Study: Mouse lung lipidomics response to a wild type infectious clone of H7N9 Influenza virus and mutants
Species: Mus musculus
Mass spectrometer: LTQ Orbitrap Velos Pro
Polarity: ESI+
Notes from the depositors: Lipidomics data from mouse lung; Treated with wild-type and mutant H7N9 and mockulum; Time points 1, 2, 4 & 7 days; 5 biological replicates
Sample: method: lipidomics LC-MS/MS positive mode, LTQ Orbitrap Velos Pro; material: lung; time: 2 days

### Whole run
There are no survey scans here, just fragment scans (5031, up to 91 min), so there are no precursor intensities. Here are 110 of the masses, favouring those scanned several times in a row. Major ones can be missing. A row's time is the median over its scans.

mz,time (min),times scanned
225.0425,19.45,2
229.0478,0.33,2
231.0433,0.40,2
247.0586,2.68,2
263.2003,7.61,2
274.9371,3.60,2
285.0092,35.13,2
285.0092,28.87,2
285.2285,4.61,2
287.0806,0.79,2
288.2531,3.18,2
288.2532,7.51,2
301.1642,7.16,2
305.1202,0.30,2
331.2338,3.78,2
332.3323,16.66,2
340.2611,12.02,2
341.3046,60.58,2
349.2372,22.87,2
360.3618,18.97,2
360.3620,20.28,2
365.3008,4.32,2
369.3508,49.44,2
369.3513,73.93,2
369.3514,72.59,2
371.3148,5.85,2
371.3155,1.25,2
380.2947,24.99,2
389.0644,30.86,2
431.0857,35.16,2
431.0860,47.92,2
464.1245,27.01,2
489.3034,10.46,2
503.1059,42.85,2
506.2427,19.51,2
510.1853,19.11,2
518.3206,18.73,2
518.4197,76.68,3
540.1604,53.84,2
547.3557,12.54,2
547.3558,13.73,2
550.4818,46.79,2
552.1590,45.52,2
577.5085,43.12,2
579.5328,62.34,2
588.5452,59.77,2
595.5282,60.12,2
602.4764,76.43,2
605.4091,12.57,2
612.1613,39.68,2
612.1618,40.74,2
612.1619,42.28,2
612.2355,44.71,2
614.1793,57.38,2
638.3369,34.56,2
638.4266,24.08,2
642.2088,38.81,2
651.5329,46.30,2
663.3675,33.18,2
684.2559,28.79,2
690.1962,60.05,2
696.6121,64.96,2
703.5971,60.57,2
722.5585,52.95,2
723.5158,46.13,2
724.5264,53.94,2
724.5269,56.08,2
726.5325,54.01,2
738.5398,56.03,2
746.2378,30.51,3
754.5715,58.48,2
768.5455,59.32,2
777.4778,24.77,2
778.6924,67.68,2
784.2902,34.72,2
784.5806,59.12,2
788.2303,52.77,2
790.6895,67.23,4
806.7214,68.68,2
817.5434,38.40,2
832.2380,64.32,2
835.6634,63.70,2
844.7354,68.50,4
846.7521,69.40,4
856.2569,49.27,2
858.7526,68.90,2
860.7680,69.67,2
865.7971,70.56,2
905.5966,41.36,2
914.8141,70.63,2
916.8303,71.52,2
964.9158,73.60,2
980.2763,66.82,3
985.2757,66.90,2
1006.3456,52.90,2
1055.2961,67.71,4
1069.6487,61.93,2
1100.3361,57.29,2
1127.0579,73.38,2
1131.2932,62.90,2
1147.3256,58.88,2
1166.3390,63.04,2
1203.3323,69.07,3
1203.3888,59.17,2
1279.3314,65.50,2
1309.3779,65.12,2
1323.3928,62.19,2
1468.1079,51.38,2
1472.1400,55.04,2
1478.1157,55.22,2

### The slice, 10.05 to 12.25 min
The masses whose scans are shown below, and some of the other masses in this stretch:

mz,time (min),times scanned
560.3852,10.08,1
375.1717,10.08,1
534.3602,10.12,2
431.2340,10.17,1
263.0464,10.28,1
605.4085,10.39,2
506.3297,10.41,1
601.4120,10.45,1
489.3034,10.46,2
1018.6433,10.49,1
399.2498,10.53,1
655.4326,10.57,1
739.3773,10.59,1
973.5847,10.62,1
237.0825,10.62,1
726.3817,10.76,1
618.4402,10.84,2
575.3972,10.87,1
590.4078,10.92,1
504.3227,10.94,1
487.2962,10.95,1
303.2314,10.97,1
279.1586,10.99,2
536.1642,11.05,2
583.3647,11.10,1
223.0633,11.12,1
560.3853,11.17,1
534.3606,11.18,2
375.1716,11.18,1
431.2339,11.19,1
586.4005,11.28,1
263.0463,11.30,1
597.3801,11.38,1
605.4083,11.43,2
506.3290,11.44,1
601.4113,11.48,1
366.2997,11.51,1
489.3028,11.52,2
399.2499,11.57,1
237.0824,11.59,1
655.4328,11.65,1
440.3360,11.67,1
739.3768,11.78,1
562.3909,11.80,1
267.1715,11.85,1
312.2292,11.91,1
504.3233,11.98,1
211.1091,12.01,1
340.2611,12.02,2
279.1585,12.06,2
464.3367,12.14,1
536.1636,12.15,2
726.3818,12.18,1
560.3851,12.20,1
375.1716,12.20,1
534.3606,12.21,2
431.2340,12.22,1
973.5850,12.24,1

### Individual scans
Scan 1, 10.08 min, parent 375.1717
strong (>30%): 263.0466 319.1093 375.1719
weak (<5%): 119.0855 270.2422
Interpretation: Tentative composition C21H28O4P+. Confidence 0.58.
Assigned peaks:
  263.0466 = C13H12O4P+
  319.1093 = C17H20O4P+ (C4H8 lost)
  375.1719 = C21H28O4P+ precursor

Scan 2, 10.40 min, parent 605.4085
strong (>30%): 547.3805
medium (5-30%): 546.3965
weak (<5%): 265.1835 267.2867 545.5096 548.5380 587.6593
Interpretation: Tentative formulas, best first: C41H53N2O2+, score 0.10.

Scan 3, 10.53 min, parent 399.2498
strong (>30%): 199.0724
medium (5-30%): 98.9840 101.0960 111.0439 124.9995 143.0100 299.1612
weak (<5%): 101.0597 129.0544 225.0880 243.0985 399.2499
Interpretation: Tentative: Tri(butoxyethyl)phosphate (C18H39O7P, [M+H]+), CCCCOCCOP(=O)(OCCOCCCC)OCCOCCCC, or a close isomer. Belongs to Organic phosphoric acids and derivatives.
Assigned peaks:
  98.9840 = H4O4P+
  101.0960 = C6H13O+
  124.9995 = C2H6O4P+
  143.0100 = C2H8O5P+
  199.0724 = C6H16O5P+
  225.0880 = C8H18O5P+
  243.0985 = C8H20O6P+
  299.1612 = C12H28O6P+
  399.2499 = C18H40O7P+ precursor

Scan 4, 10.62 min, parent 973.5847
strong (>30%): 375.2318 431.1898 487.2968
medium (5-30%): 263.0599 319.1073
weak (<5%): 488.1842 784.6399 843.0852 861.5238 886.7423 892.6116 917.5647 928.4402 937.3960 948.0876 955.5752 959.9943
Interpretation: Tentative composition C58H87O8P2+. This ion alone may not settle the call. Confidence 0.72.
Assigned peaks:
  263.0599 = C10H17O4P2+
  319.1073 = C10H25O7P2+
  375.2318 = C26H31O2+
  431.1898 = C24H33O3P2+

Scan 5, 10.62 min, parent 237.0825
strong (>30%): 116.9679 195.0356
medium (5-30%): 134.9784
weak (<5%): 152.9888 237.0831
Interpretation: Likely inorganic or metal-containing ion. Confidence 0.93.

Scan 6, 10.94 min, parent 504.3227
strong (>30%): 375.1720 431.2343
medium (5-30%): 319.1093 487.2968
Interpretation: Tentative composition C29H47NO4P+. Confidence 0.59.
Possible structures for C29H43O4P [M+NH4]+ (probability):
  CC(C)(C)c1cc2c(c(C(C)(C)C)c1)OP(=O)(O)Oc1c(cc(C(C)(C)C)cc1C(C)(C)C)C2: 46%
  not listed: 54%
Assigned peaks:
  319.1093 = C17H20O4P+
  375.1720 = C21H28O4P+
  431.2343 = C25H36O4P+ (C4H11N lost)
  487.2968 = C29H44O4P+ (NH3 lost)

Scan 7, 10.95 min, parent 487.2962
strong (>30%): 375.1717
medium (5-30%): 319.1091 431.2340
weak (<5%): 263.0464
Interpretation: C29H44O4P+; most likely C29H43O4P as [M+H]+. No structure assigned. Confidence 0.94. Class: Organic phosphoric acids and derivatives.
Possible structures for C29H43O4P [M+H]+ (probability):
  CC(C)(C)c1cc2c(c(C(C)(C)C)c1)OP(=O)(O)Oc1c(cc(C(C)(C)C)cc1C(C)(C)C)C2: 52%
  CC(C)(C)c1ccc2c(C(C)(C)C)c1Cc1c(C(C)(C)C)ccc(c1C(C)(C)C)OP(=O)(O)O2: 4%
  COP1(=O)Oc2c(cc(C(C)(C)C)cc2C(C)(C)C)-c2cc(C(C)(C)C)cc(C(C)(C)C)c2O1: 4%
  CC(C)(C)c1cc2c(c(C(C)(C)C)c1)Cc1c(cc(C(C)(C)C)cc1C(C)(C)C)OP(=O)(O)O2: 4%
  not listed: 36%
Assigned peaks:
  319.1091 = C17H20O4P+
  375.1717 = C21H28O4P+
  431.2340 = C25H36O4P+ (C4H8 lost)

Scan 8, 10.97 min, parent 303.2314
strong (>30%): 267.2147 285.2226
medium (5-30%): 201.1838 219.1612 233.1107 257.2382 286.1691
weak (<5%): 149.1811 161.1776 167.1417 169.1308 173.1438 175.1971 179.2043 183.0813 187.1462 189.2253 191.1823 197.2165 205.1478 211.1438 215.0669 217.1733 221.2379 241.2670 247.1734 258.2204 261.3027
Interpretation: Ion formula C20H31O2+; adduct and structure open.

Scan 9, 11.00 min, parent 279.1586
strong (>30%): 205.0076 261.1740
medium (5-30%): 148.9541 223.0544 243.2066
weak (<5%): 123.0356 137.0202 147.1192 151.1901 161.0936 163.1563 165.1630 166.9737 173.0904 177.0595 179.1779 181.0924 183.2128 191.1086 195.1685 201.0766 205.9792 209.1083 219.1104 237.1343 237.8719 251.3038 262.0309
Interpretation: Ion formula C16H23O4+; adduct and structure open. A better scan would help confirm this. Some main peaks are unassigned, so the spectrum may be mixed.

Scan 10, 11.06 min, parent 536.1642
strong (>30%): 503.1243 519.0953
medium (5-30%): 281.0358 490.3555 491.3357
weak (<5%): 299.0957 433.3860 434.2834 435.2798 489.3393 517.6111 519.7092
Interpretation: Likely siloxane background ion. A better scan would help confirm this. Confidence 0.93.

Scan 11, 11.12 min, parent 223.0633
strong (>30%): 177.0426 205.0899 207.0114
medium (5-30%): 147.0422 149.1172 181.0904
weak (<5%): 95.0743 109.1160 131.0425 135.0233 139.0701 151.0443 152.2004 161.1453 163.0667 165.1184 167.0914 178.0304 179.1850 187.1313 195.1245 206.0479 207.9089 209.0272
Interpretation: Likely siloxane background ion. A better scan would help confirm this. Confidence 0.93.

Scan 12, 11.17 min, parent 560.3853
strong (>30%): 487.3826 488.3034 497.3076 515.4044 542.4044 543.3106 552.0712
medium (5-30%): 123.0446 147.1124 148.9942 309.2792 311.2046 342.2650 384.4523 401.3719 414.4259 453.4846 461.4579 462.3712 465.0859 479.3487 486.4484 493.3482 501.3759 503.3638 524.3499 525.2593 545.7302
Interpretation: By mass alone: 147.1124 C6H15N2O2+, 123.0446 C7H7O2+.

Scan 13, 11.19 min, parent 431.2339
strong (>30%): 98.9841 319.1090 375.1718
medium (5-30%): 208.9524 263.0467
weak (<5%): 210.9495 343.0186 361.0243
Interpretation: Tentative formulas, best first: C25H36O4P+, score 0.23. Mass differences fit C4H8 to 375.1718.

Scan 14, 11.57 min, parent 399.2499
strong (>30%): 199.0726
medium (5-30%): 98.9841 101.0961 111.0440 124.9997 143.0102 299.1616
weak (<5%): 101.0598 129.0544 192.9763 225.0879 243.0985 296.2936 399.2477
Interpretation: Formula C18H39O7P, ion [M+H]+. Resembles Tri(butoxyethyl)phosphate (CCCCOCCOP(=O)(OCCOCCCC)OCCOCCCC) but not peak for peak; possibly an isomer. Belongs to Organic phosphoric acids and derivatives.
Assigned peaks:
  98.9841 = H4O4P+
  101.0961 = C6H13O+
  124.9997 = C2H6O4P+
  143.0102 = C2H8O5P+
  199.0726 = C6H16O5P+
  225.0879 = C8H18O5P+
  243.0985 = C8H20O6P+
  299.1616 = C12H28O6P+
  399.2477 = C18H40O7P+ precursor

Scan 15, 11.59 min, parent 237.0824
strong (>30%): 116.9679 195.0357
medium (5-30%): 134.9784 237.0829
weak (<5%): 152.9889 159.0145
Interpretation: Likely inorganic or metal-containing ion. Confidence 0.93.

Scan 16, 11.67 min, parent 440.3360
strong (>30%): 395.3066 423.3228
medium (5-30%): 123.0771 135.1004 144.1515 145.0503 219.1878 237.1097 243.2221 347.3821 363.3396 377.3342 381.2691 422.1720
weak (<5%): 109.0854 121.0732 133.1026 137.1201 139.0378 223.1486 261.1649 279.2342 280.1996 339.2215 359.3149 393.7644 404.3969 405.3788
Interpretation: Tentative composition C25H46NO5+. A better scan would help confirm this.

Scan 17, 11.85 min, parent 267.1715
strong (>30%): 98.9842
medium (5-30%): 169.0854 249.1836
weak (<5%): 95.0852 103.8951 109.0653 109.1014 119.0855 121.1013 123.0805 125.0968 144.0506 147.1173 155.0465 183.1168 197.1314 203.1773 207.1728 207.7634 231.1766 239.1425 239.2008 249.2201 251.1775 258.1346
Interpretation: [M+H]+ of C12H27O4P; probably Tributyl phosphate, CCCCOP(=O)(OCCCC)OCCCC or a near isomer. Confidence 0.74. Class: Organic phosphoric acids and derivatives.
Possible structures for C12H27O4P [M+H]+ (probability):
  Tributyl phosphate, CCCCOP(=O)(OCCCC)OCCCC: 33%
  not listed: 67%
Assigned peaks:
  95.0852 = C7H11+
  98.9842 = H4O4P+

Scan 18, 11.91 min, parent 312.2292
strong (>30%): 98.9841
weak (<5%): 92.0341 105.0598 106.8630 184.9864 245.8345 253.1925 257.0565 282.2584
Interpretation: Tentative composition C14H35NO4P+. Confidence 0.71. Class: Organic phosphoric acids and derivatives. A better scan would help confirm this.
Assigned peaks:
  98.9841 = H4O4P+

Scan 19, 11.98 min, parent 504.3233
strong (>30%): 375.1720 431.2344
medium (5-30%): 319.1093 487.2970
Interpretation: Tentative composition C29H47NO4P+. Confidence 0.59.
Possible structures for C29H43O4P [M+NH4]+ (probability):
  CC(C)(C)c1cc2c(c(C(C)(C)C)c1)OP(=O)(O)Oc1c(cc(C(C)(C)C)cc1C(C)(C)C)C2: 46%
  not listed: 54%
Assigned peaks:
  319.1093 = C17H20O4P+
  375.1720 = C21H28O4P+
  431.2344 = C25H36O4P+ (C4H11N lost)
  487.2970 = C29H44O4P+ (NH3 lost)

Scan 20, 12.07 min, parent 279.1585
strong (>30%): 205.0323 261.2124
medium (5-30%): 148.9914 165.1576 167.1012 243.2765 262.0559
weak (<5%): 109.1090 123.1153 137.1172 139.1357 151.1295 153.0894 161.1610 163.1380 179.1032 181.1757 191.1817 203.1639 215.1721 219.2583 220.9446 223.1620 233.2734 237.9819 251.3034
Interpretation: Ion formula C16H23O4+; adduct and structure open. A better scan would help confirm this. Some main peaks are unassigned, so the spectrum may be mixed.

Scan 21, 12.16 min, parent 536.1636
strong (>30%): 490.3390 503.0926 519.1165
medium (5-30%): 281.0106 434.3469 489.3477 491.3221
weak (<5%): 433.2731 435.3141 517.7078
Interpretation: Likely siloxane background ion. A better scan would help confirm this. Confidence 0.93.

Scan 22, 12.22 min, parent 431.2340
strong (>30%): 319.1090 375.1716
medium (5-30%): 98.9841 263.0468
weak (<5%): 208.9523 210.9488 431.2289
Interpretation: Tentative formulas, best first: C25H36O4P+, score 0.27. Mass differences fit C4H8 to 375.1716.

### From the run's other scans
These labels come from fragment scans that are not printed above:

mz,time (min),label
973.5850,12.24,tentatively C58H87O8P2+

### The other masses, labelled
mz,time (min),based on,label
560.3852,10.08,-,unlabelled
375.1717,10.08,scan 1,tentatively C21H28O4P+
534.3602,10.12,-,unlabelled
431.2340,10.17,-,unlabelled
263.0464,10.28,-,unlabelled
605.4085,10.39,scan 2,unlabelled
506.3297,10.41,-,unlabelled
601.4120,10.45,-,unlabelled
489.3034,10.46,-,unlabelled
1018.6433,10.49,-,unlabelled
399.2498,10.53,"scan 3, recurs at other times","tentatively Tri(butoxyethyl)phosphate or an isomer, C18H39O7P [M+H]+, usually a lab contaminant (perhaps background, or a peak's tail)"
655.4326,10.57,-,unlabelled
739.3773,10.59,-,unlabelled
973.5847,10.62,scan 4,tentatively C58H87O8P2+
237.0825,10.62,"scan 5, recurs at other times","probably an inorganic or metal-containing ion (perhaps background, or a peak's tail)"
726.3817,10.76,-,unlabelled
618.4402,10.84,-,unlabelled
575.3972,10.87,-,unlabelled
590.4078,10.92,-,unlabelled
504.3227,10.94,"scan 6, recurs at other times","tentatively C29H47NO4P+ (perhaps background, or a peak's tail)"
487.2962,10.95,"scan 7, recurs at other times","probably C29H43O4P [M+H]+ (perhaps background, or a peak's tail)"
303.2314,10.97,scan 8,probably C20H31O2+
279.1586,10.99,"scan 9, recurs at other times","probably C16H23O4+ (the spectrum may be mixed) (perhaps background, or a peak's tail)"
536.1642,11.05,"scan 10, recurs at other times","probably a siloxane background ion (perhaps background, or a peak's tail)"
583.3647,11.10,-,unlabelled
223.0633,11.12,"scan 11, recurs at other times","probably a siloxane background ion (perhaps background, or a peak's tail)"
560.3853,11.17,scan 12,unlabelled
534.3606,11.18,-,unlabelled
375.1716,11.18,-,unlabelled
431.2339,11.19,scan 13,unlabelled
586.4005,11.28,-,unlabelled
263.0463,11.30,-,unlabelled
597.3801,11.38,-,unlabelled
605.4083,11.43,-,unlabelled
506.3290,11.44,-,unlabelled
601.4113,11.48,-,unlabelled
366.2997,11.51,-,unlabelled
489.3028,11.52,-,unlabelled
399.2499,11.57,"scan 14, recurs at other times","tentatively Tri(butoxyethyl)phosphate or an isomer, C18H39O7P [M+H]+, usually a lab contaminant (perhaps background, or a peak's tail)"
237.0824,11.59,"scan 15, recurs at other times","probably an inorganic or metal-containing ion (perhaps background, or a peak's tail)"
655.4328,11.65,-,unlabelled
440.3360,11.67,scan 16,tentatively C25H46NO5+
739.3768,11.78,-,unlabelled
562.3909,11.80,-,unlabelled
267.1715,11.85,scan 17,"likely Tributyl phosphate or an isomer, C12H27O4P [M+H]+, usually a lab contaminant"
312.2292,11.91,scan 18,tentatively C14H35NO4P+
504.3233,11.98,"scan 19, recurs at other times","tentatively C29H47NO4P+ (perhaps background, or a peak's tail)"
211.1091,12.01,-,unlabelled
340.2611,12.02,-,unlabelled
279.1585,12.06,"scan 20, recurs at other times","probably C16H23O4+ (the spectrum may be mixed) (perhaps background, or a peak's tail)"
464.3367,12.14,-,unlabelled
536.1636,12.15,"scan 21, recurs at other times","probably a siloxane background ion (perhaps background, or a peak's tail)"
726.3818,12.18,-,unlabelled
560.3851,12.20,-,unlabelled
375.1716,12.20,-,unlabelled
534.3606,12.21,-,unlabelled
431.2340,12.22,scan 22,unlabelled